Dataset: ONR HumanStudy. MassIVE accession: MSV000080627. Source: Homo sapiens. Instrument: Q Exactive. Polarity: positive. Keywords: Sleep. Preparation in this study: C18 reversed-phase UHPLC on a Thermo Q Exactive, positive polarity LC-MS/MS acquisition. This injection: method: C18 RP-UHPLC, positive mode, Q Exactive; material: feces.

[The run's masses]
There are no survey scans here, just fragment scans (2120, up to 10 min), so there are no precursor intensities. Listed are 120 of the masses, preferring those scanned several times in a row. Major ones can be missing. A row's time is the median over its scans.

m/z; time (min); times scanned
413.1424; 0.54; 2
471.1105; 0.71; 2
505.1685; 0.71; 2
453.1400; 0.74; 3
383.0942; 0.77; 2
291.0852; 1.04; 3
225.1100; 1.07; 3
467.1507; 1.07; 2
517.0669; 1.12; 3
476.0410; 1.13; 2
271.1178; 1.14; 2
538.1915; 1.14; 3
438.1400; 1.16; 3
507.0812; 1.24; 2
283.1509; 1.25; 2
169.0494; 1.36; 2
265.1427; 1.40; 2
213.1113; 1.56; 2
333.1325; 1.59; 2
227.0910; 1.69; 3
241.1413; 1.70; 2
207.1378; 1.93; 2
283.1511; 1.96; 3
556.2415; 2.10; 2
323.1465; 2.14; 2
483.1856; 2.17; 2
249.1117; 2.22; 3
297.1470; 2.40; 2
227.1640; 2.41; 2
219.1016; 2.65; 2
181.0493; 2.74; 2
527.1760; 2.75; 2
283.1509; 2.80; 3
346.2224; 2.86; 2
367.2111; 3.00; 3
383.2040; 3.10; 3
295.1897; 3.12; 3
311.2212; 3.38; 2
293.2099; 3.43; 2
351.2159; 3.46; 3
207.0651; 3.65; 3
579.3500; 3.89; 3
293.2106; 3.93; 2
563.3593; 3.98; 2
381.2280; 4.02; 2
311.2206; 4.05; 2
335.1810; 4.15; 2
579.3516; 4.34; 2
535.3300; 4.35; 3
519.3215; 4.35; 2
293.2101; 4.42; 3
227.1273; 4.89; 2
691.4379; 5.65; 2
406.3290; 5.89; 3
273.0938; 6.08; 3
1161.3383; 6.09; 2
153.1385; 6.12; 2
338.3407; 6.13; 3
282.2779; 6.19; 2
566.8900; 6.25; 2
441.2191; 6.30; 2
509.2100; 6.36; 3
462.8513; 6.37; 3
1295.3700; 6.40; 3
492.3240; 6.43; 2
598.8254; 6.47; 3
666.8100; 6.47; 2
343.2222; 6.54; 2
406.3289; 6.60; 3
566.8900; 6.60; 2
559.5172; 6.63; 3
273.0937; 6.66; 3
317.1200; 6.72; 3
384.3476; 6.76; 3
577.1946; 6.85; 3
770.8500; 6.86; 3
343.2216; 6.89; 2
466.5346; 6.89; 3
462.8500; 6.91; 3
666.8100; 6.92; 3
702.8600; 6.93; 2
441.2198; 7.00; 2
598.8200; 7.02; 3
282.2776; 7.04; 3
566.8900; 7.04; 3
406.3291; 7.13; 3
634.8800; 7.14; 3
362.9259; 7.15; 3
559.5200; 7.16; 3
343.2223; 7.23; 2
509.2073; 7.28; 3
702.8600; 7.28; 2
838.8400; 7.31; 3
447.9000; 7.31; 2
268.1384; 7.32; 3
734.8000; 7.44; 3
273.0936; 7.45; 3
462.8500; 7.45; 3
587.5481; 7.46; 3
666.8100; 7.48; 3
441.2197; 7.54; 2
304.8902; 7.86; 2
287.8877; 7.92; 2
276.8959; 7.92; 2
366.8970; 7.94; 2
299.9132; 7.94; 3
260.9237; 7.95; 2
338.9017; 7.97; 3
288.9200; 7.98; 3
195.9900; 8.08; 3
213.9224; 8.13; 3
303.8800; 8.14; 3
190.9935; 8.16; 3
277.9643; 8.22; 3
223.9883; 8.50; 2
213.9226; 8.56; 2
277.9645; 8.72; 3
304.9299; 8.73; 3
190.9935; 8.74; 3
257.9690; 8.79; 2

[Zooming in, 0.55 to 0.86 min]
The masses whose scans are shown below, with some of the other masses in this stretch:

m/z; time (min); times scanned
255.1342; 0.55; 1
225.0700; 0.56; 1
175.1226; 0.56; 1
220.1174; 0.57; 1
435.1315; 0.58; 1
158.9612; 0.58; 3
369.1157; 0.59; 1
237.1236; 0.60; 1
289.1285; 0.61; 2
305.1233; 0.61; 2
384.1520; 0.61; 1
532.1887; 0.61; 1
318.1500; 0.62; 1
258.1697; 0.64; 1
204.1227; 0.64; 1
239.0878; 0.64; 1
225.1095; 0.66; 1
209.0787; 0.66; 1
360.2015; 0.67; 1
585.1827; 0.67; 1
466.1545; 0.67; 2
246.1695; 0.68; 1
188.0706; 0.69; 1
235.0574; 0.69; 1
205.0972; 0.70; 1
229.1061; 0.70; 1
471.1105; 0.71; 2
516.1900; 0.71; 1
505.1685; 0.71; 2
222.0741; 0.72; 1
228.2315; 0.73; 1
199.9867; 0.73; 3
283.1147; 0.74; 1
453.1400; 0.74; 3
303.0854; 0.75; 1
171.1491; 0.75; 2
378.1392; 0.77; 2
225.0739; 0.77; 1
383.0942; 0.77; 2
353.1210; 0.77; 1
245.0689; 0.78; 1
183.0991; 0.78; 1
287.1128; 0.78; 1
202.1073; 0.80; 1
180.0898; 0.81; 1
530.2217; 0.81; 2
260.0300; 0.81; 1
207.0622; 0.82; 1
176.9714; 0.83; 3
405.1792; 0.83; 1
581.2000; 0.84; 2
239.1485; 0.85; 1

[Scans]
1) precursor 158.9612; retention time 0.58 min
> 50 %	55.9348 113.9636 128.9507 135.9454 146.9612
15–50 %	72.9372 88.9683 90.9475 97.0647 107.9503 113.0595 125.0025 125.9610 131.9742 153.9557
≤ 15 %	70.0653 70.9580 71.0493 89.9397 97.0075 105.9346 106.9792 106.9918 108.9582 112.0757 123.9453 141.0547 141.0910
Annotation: Reads as inorganic or metal-containing ion. Estimated probability 0.80.

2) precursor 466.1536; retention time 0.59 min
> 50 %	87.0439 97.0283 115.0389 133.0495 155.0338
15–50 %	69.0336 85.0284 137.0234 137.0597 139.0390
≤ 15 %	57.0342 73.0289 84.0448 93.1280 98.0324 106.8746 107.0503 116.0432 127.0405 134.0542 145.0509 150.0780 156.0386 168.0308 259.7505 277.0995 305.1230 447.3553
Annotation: Ion C18H28NO13+, likely [M+NH4]+ of C18H24O13; structure open. A better scan would help confirm this. Estimated probability 0.89.
Structure candidates for C18H24O13 [M+NH4]+, most likely first: O=C(OC1OC(COC2OCC(O)(CO)C2O)C(O)C(O)C1O)c1ccc(O)c(O)c1: 0.11; O=C(O)c1ccc(O)c(OC2OC(COC3OCC(O)(CO)C3O)C(O)C(O)C2O)c1 (in silico): 0.03; O=C(O)c1ccc(OC2OC(COC3OCC(O)(CO)C3O)C(O)C(O)C2O)c(O)c1 (in silico): 0.03; not listed: 0.83
Peak assignments: 305.1230 C13H21O8+ (C5H7NO5 lost); 155.0338 C7H7O4+; 139.0390 C7H7O3+; 137.0597 C8H9O2+; 137.0234 C7H5O3+; 133.0495 C5H9O4+; 115.0389 C5H7O3+; 107.0503 C7H7O+; 97.0283 C5H5O2+; 87.0439 C4H7O2+; 85.0284 C4H5O2+; 69.0336 C4H5O+; 57.0342 C3H5O+

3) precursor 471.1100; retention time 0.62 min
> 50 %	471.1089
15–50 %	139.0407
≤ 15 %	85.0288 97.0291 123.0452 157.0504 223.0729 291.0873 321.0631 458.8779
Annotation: Comes out with scan 2, and together they fit one molecule, C18H24O13, as [M+NH4]+ there and [M+Na]+ here. So this ion is probably C18H24NaO13+.
Peak assignments: 471.1089 precursor; 321.0631 C15H13O8+; 291.0873 C15H15O6+; 223.0729 C13H12NaO2+; 157.0504 C7H9O4+; 123.0452 C7H7O2+; 97.0291 C5H5O2+; 85.0288 C4H5O2+

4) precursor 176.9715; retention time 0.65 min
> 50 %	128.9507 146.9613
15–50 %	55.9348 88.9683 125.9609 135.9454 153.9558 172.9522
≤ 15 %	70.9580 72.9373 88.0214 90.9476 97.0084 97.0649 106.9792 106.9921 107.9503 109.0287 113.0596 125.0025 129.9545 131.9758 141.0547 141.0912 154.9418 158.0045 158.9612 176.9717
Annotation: Reads as inorganic or metal-containing ion. Estimated probability 0.80.

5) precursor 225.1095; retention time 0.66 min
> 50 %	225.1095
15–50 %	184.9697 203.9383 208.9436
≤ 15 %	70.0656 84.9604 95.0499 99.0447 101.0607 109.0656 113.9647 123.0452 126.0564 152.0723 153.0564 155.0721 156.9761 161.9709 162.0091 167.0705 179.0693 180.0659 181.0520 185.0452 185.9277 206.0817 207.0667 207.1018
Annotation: Low-mass fragments fit 101.0607 C5H9O2+. Formula: undetermined. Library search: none.

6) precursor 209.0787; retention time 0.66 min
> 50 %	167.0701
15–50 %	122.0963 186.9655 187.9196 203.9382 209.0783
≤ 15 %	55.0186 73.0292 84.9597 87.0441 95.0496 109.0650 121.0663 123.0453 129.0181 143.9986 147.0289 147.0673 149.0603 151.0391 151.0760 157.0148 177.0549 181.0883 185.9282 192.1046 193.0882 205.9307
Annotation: Tentative composition C9H14NaO4+. This ion alone may not settle the call.

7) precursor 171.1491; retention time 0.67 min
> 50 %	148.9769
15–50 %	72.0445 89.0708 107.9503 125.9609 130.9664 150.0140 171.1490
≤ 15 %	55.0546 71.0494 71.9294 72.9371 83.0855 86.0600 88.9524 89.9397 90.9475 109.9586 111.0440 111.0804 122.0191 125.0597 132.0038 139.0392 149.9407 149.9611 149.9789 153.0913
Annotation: Tentative composition C9H19N2O+. Much of the strong signal is not assigned to this ion.

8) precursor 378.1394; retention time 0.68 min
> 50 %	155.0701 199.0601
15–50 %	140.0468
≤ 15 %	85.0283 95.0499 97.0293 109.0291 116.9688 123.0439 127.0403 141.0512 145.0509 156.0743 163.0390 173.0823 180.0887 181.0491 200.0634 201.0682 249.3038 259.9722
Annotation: [M+NH4]+ of C15H20O10: Glucosyringic acid, COc1cc(C(=O)O)cc(OC)c1OC1OC(CO)C(O)C(O)C1O, or an isomer much like it. Estimated probability 0.94. Class: Tannins.
Structure candidates for C15H20O10 [M+NH4]+, most likely first: Glucosyringic acid, COc1cc(C(=O)O)cc(OC)c1OC1OC(CO)C(O)C(O)C1O: 0.40; Benzoic acid + 1O, 2MeO, O-Hex, COc1cc(C(=O)OC2OC(CO)C(O)C(O)C2O)cc(OC)c1O: 0.12; not listed: 0.48
Peak assignments: 199.0601 C9H11O5+ (C6H13NO5 lost); 181.0491 C9H9O4+ (C6H15NO6 lost); 155.0701 C8H11O3+; 123.0439 C7H7O2+; 97.0293 C5H5O2+; 95.0499 C6H7O+; 85.0283 C4H5O2+

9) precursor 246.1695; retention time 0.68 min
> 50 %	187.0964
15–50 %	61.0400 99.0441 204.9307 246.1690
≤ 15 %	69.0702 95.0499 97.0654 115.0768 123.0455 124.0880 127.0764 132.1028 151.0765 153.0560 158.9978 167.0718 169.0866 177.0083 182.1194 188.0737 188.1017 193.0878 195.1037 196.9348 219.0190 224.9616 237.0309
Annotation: Tentative composition C12H24NO4+. Estimated probability 0.82.
Peak assignments: 246.1690 precursor; 187.0964 C9H15O4+ (C3H9N lost); 169.0866 C9H13O3+; 151.0765 C9H11O2+; 132.1028 C6H14NO2+ (C6H10O2 lost); 127.0764 C7H11O2+ (C5H13NO2 lost); 99.0441 C5H7O2+ (C7H17NO2 lost); 97.0654 C6H9O+ (C6H15NO3 lost); 95.0499 C6H7O+; 69.0702 C5H9+ (C7H15NO4 lost)

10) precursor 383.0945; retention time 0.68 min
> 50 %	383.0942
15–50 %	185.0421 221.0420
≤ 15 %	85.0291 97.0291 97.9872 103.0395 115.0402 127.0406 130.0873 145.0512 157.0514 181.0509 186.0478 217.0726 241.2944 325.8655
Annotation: Elutes with scan 8, and the two masses fit one molecule, C15H20O10, as [M+NH4]+ there and [M+Na]+ here. The ion is then C15H20NaO10+.
Peak assignments: 383.0942 precursor; 221.0420 C9H10NaO5+ (C6H10O5 lost); 185.0421 C6H10NaO5+ (C9H10O5 lost); 181.0509 C9H9O4+; 115.0402 C5H7O3+; 103.0395 C4H7O3+; 97.0291 C5H5O2+; 85.0291 C4H5O2+

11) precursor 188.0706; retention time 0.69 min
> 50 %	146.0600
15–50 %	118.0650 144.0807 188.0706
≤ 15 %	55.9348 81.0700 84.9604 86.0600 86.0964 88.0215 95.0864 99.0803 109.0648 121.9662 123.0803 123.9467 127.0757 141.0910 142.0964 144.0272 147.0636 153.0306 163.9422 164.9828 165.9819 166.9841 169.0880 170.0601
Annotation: Ion formula C11H10NO2+; adduct and structure open. Estimated probability 0.99.
Peak assignments: 188.0706 precursor; 170.0601 C11H8NO+ (H2O lost); 146.0600 C9H8NO+ (C2H2O lost); 144.0807 C10H10N+ (CO2 lost); 118.0650 C8H8N+ (C3H2O2 lost)

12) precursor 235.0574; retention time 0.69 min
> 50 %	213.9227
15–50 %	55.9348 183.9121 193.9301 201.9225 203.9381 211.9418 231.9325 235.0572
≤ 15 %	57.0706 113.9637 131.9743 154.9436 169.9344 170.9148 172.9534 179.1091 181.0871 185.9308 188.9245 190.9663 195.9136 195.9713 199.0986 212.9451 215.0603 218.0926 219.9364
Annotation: Reads as inorganic or metal-containing ion. A better scan would help confirm this. Estimated probability 0.78.

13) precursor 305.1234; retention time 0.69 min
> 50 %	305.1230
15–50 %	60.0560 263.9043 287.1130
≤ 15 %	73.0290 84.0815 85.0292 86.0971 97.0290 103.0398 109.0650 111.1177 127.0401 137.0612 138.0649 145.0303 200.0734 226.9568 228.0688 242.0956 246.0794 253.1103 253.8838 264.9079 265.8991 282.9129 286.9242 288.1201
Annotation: Precursor loses H2O to 287.1130. Low-mass fragments fit 111.1177 C8H15+, 85.0292 C4H5O2+. Formula: undetermined. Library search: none.

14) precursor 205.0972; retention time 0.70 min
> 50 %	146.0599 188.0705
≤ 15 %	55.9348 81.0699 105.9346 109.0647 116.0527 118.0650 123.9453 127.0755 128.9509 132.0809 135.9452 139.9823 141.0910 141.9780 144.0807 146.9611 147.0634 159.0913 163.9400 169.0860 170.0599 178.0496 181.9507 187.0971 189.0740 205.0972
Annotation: Formula C11H12N2O2, ion [M+H]+. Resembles Tryptophan (NC(Cc1c[nH]c2ccccc12)C(=O)O) but not peak for peak; possibly an isomer. Could also be O=C(O)CNCc1c[nH]c2ccccc12. Belongs to Organoheterocyclic compounds / Indoles and derivatives.
Peak assignments: 205.0972 precursor; 188.0705 C11H10NO2+ (NH3 lost); 170.0599 C11H8NO+ (H2O + NH3 lost); 159.0913 C10H11N2+ (CH2O2 lost); 146.0599 C9H8NO+ (C2H5NO lost); 144.0807 C10H10N+ (CH3NO2 lost); 132.0809 C9H10N+ (C2H3NO2 lost); 118.0650 C8H8N+ (C3H5NO2 lost)

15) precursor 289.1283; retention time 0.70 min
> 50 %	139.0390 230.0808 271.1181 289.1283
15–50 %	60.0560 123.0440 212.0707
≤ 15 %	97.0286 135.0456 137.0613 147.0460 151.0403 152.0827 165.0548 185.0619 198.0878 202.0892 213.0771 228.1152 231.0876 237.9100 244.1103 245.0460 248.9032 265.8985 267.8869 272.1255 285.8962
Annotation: Tentative composition C14H17N4O3+. Estimated probability 0.54.
Peak assignments: 289.1283 precursor; 271.1181 C14H15N4O2+ (H2O lost); 231.0876 C11H11N4O2+ (C3H6O lost); 230.0808 C13H12NO3+ (CH5N3 lost); 213.0771 C11H9N4O+ (C3H8O2 lost); 212.0707 C13H10NO2+ (CH7N3O lost); 198.0878 C8H12N3O3+ (C6H5N lost); 165.0548 C9H9O3+ (C5H8N4 lost); 152.0827 C7H10N3O+ (C7H7NO2 lost); 139.0390 C7H7O3+ (C7H10N4 lost); 123.0440 C7H7O2+ (C7H10N4O lost); 97.0286 C5H5O2+ (C9H12N4O lost)

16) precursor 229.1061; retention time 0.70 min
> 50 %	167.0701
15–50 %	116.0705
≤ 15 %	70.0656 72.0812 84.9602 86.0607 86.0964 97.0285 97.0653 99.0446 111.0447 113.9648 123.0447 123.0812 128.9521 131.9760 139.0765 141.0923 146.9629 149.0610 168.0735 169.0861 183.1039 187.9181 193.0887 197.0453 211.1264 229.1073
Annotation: Ion C11H17O5+, likely [M+H]+ of C11H16O5; structure open. Estimated probability 0.94. Class: Pyrans.
Peak assignments: 229.1073 precursor; 169.0861 C9H13O3+ (C2H4O2 lost); 167.0701 C9H11O3+ (C2H6O2 lost)

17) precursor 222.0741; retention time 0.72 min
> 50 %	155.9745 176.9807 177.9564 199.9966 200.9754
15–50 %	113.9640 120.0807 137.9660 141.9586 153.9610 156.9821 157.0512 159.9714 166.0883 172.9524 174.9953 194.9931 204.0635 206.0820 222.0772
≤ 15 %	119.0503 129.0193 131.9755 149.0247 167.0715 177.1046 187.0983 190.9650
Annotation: Tentative composition C9H13NNaO4+. Much of the strong signal is not assigned to this ion.

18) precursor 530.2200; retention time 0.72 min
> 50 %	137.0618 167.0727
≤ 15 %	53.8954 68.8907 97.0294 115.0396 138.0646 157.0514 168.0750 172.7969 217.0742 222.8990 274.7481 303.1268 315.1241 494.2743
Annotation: Tentative composition C24H36NO12+. This ion alone may not settle the call. Estimated probability 0.64.
Peak assignments: 303.1268 C10H23O10+; 97.0294 C5H5O2+

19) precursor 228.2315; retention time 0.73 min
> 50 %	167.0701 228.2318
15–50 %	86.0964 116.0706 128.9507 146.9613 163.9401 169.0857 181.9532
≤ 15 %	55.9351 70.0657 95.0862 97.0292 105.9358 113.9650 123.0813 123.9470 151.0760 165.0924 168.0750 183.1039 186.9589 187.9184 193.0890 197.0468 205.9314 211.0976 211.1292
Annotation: Tentative composition C14H30NO+. A better scan would help confirm this. Much of the strong signal is not assigned to this ion.

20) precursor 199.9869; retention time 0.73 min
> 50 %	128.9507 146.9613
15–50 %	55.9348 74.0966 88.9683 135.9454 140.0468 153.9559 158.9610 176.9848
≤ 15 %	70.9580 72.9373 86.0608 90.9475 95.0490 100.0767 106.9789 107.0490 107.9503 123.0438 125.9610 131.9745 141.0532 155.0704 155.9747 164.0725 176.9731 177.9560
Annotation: Reads as inorganic or metal-containing ion. Estimated probability 0.80.

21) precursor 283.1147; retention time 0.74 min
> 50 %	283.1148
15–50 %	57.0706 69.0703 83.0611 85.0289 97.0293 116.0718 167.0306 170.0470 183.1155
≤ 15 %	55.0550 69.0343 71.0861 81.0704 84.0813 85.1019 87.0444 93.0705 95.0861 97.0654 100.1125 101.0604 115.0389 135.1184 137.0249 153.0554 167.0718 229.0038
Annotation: Low-mass fragments fit 116.0718 C5H10NO2+, 115.0389 C5H7O3+, 100.1125 C6H14N+, 97.0293 C5H5O2+, 95.0861 C7H11+, 93.0705 C7H9+, 87.0444 C4H7O2+, 85.1019 C6H13+, 85.0289 C4H5O2+, 84.0813 C5H10N+, 83.0611 C4H7N2+, 81.0704 C6H9+, 71.0861 C5H11+, 69.0703 C5H9+, 69.0343 C4H5O+, 57.0706 C4H9+, 55.0550 C4H7+. Formula candidates: C10H15N6O4+ 0.15. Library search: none.

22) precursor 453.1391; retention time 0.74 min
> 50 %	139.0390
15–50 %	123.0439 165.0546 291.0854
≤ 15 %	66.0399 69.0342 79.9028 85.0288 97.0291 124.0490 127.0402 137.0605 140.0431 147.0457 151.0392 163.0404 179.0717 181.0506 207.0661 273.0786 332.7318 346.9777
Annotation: [M+H]+ of C21H24O11; a weak lead is Catechin 7-O-glucopyranoside, OCC1OC(Oc2cc(O)c3c(c2)OC(c2ccc(O)c(O)c2)C(O)C3)C(O)C(O)C1O or something close to it. Estimated probability 0.50. Class: Flavonoids.
Peak assignments: 291.0854 C15H15O6+ (C6H10O5 lost); 181.0506 C9H9O4+; 165.0546 C9H9O3+; 139.0390 C7H7O3+; 123.0439 C7H7O2+; 85.0288 C4H5O2+

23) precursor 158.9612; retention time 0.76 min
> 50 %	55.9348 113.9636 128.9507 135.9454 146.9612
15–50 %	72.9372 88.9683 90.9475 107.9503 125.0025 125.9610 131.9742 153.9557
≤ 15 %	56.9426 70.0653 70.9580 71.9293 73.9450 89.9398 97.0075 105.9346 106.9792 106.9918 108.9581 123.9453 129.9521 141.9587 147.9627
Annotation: Reads as inorganic or metal-containing ion. Estimated probability 0.80.

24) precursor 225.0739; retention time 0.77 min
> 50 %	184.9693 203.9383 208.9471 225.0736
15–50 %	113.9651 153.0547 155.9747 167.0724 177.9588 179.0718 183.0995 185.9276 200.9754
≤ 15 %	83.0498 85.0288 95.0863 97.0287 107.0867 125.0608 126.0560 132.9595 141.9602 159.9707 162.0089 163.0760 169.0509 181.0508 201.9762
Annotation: Tentative composition C9H14NaO5+. This ion alone may not settle the call. Much of the strong signal is not assigned to this ion.

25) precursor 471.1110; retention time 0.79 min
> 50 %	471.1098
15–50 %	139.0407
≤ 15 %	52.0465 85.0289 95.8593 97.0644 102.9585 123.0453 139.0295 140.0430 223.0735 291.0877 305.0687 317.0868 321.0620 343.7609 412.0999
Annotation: This mass peaks at the same time as that of scan 2, and together they fit one molecule, C18H24O13, as [M+NH4]+ there and [M+Na]+ here. So this ion is probably C18H24NaO13+.
Peak assignments: 471.1098 precursor; 321.0620 C15H13O8+; 305.0687 C8H17O12+ (C10H7NaO lost); 291.0877 C15H15O6+; 123.0453 C7H7O2+; 97.0644 C6H9O+; 85.0289 C4H5O2+

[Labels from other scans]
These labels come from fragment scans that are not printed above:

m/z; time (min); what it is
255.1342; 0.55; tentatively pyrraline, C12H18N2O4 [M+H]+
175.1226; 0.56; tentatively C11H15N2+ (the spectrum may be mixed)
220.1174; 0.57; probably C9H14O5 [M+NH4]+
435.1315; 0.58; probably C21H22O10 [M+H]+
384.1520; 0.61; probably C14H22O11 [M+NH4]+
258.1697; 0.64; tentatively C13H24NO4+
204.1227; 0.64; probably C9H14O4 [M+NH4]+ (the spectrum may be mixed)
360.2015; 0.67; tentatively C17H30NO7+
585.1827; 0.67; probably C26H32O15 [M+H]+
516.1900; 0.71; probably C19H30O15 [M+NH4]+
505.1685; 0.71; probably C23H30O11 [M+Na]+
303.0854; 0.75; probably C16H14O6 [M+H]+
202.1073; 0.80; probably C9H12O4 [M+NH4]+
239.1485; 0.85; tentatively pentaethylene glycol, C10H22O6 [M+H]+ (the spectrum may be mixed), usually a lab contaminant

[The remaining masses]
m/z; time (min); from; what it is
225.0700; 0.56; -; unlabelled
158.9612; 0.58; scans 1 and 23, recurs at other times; probably an inorganic or metal-containing ion (perhaps background, or a peak's tail)
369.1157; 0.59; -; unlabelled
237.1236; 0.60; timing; probably [M+H-H2O]+ of the molecule that gives 255.1342 (tentatively pyrraline)
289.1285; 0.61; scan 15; tentatively C14H17N4O3+
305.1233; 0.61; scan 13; unlabelled
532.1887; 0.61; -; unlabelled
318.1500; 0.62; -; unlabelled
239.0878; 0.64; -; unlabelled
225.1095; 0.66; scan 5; unlabelled
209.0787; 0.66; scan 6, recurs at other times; tentatively C9H14NaO4+ (perhaps background, or a peak's tail)
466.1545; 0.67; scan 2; probably C18H24O13 [M+NH4]+
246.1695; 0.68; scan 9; tentatively C12H24NO4+
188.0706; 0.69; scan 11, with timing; probably [M+H-NH3]+ of the molecule that gives 205.0972 (tentatively Tryptophan or an isomer)
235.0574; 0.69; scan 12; probably an inorganic or metal-containing ion
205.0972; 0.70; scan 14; tentatively Tryptophan or an isomer, C11H12N2O2 [M+H]+
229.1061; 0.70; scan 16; probably C11H16O5 [M+H]+
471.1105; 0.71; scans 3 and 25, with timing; probably [M+Na]+ of the molecule that gives 466.1545 (C18H24O13)
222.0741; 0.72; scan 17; tentatively C9H13NNaO4+ (the spectrum may be mixed)
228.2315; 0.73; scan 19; tentatively C14H30NO+ (the spectrum may be mixed)
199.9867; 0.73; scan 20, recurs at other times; probably an inorganic or metal-containing ion (perhaps background, or a peak's tail)
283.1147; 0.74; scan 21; unlabelled
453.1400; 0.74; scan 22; tentatively Catechin 7-O-glucopyranoside or an isomer, C21H24O11 [M+H]+
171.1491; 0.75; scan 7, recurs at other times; tentatively C9H19N2O+ (the spectrum may be mixed) (perhaps background, or a peak's tail)
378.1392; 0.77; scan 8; Glucosyringic acid or an isomer, C15H20O10 [M+NH4]+
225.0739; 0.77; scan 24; tentatively C9H14NaO5+ (the spectrum may be mixed)
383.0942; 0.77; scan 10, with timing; probably [M+Na]+ of the molecule that gives 378.1392 (Glucosyringic acid or an isomer)
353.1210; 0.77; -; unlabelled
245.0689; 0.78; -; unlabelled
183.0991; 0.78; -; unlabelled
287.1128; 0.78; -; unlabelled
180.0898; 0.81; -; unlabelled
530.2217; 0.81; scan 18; tentatively C24H36NO12+
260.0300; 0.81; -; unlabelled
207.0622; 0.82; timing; probably [M+Na]+ of the molecule that gives 202.1073 (C9H12O4)
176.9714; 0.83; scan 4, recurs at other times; probably an inorganic or metal-containing ion (perhaps background, or a peak's tail)
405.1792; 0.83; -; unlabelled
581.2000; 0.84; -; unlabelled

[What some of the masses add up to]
- At 0.55 min, 2 masses probably come from one molecule, tentatively pyrraline (C12H18N2O4): 255.1342 [M+H]+ and 237.1236 [M+H-H2O]+.
- At 0.67 min, 2 masses probably come from one molecule, C18H24O13: 466.1545 [M+NH4]+ and 471.1105 [M+Na]+.
- At 0.70 min, 2 masses probably come from one molecule, tentatively Tryptophan or an isomer (C11H12N2O2): 205.0972 [M+H]+ and 188.0706 [M+H-NH3]+.
- At 0.77 min, 2 masses probably come from one molecule, Glucosyringic acid or an isomer (C15H20O10): 378.1392 [M+NH4]+ and 383.0942 [M+Na]+.
- At 0.80 min, 2 masses probably come from one molecule, C9H12O4: 202.1073 [M+NH4]+ and 207.0622 [M+Na]+.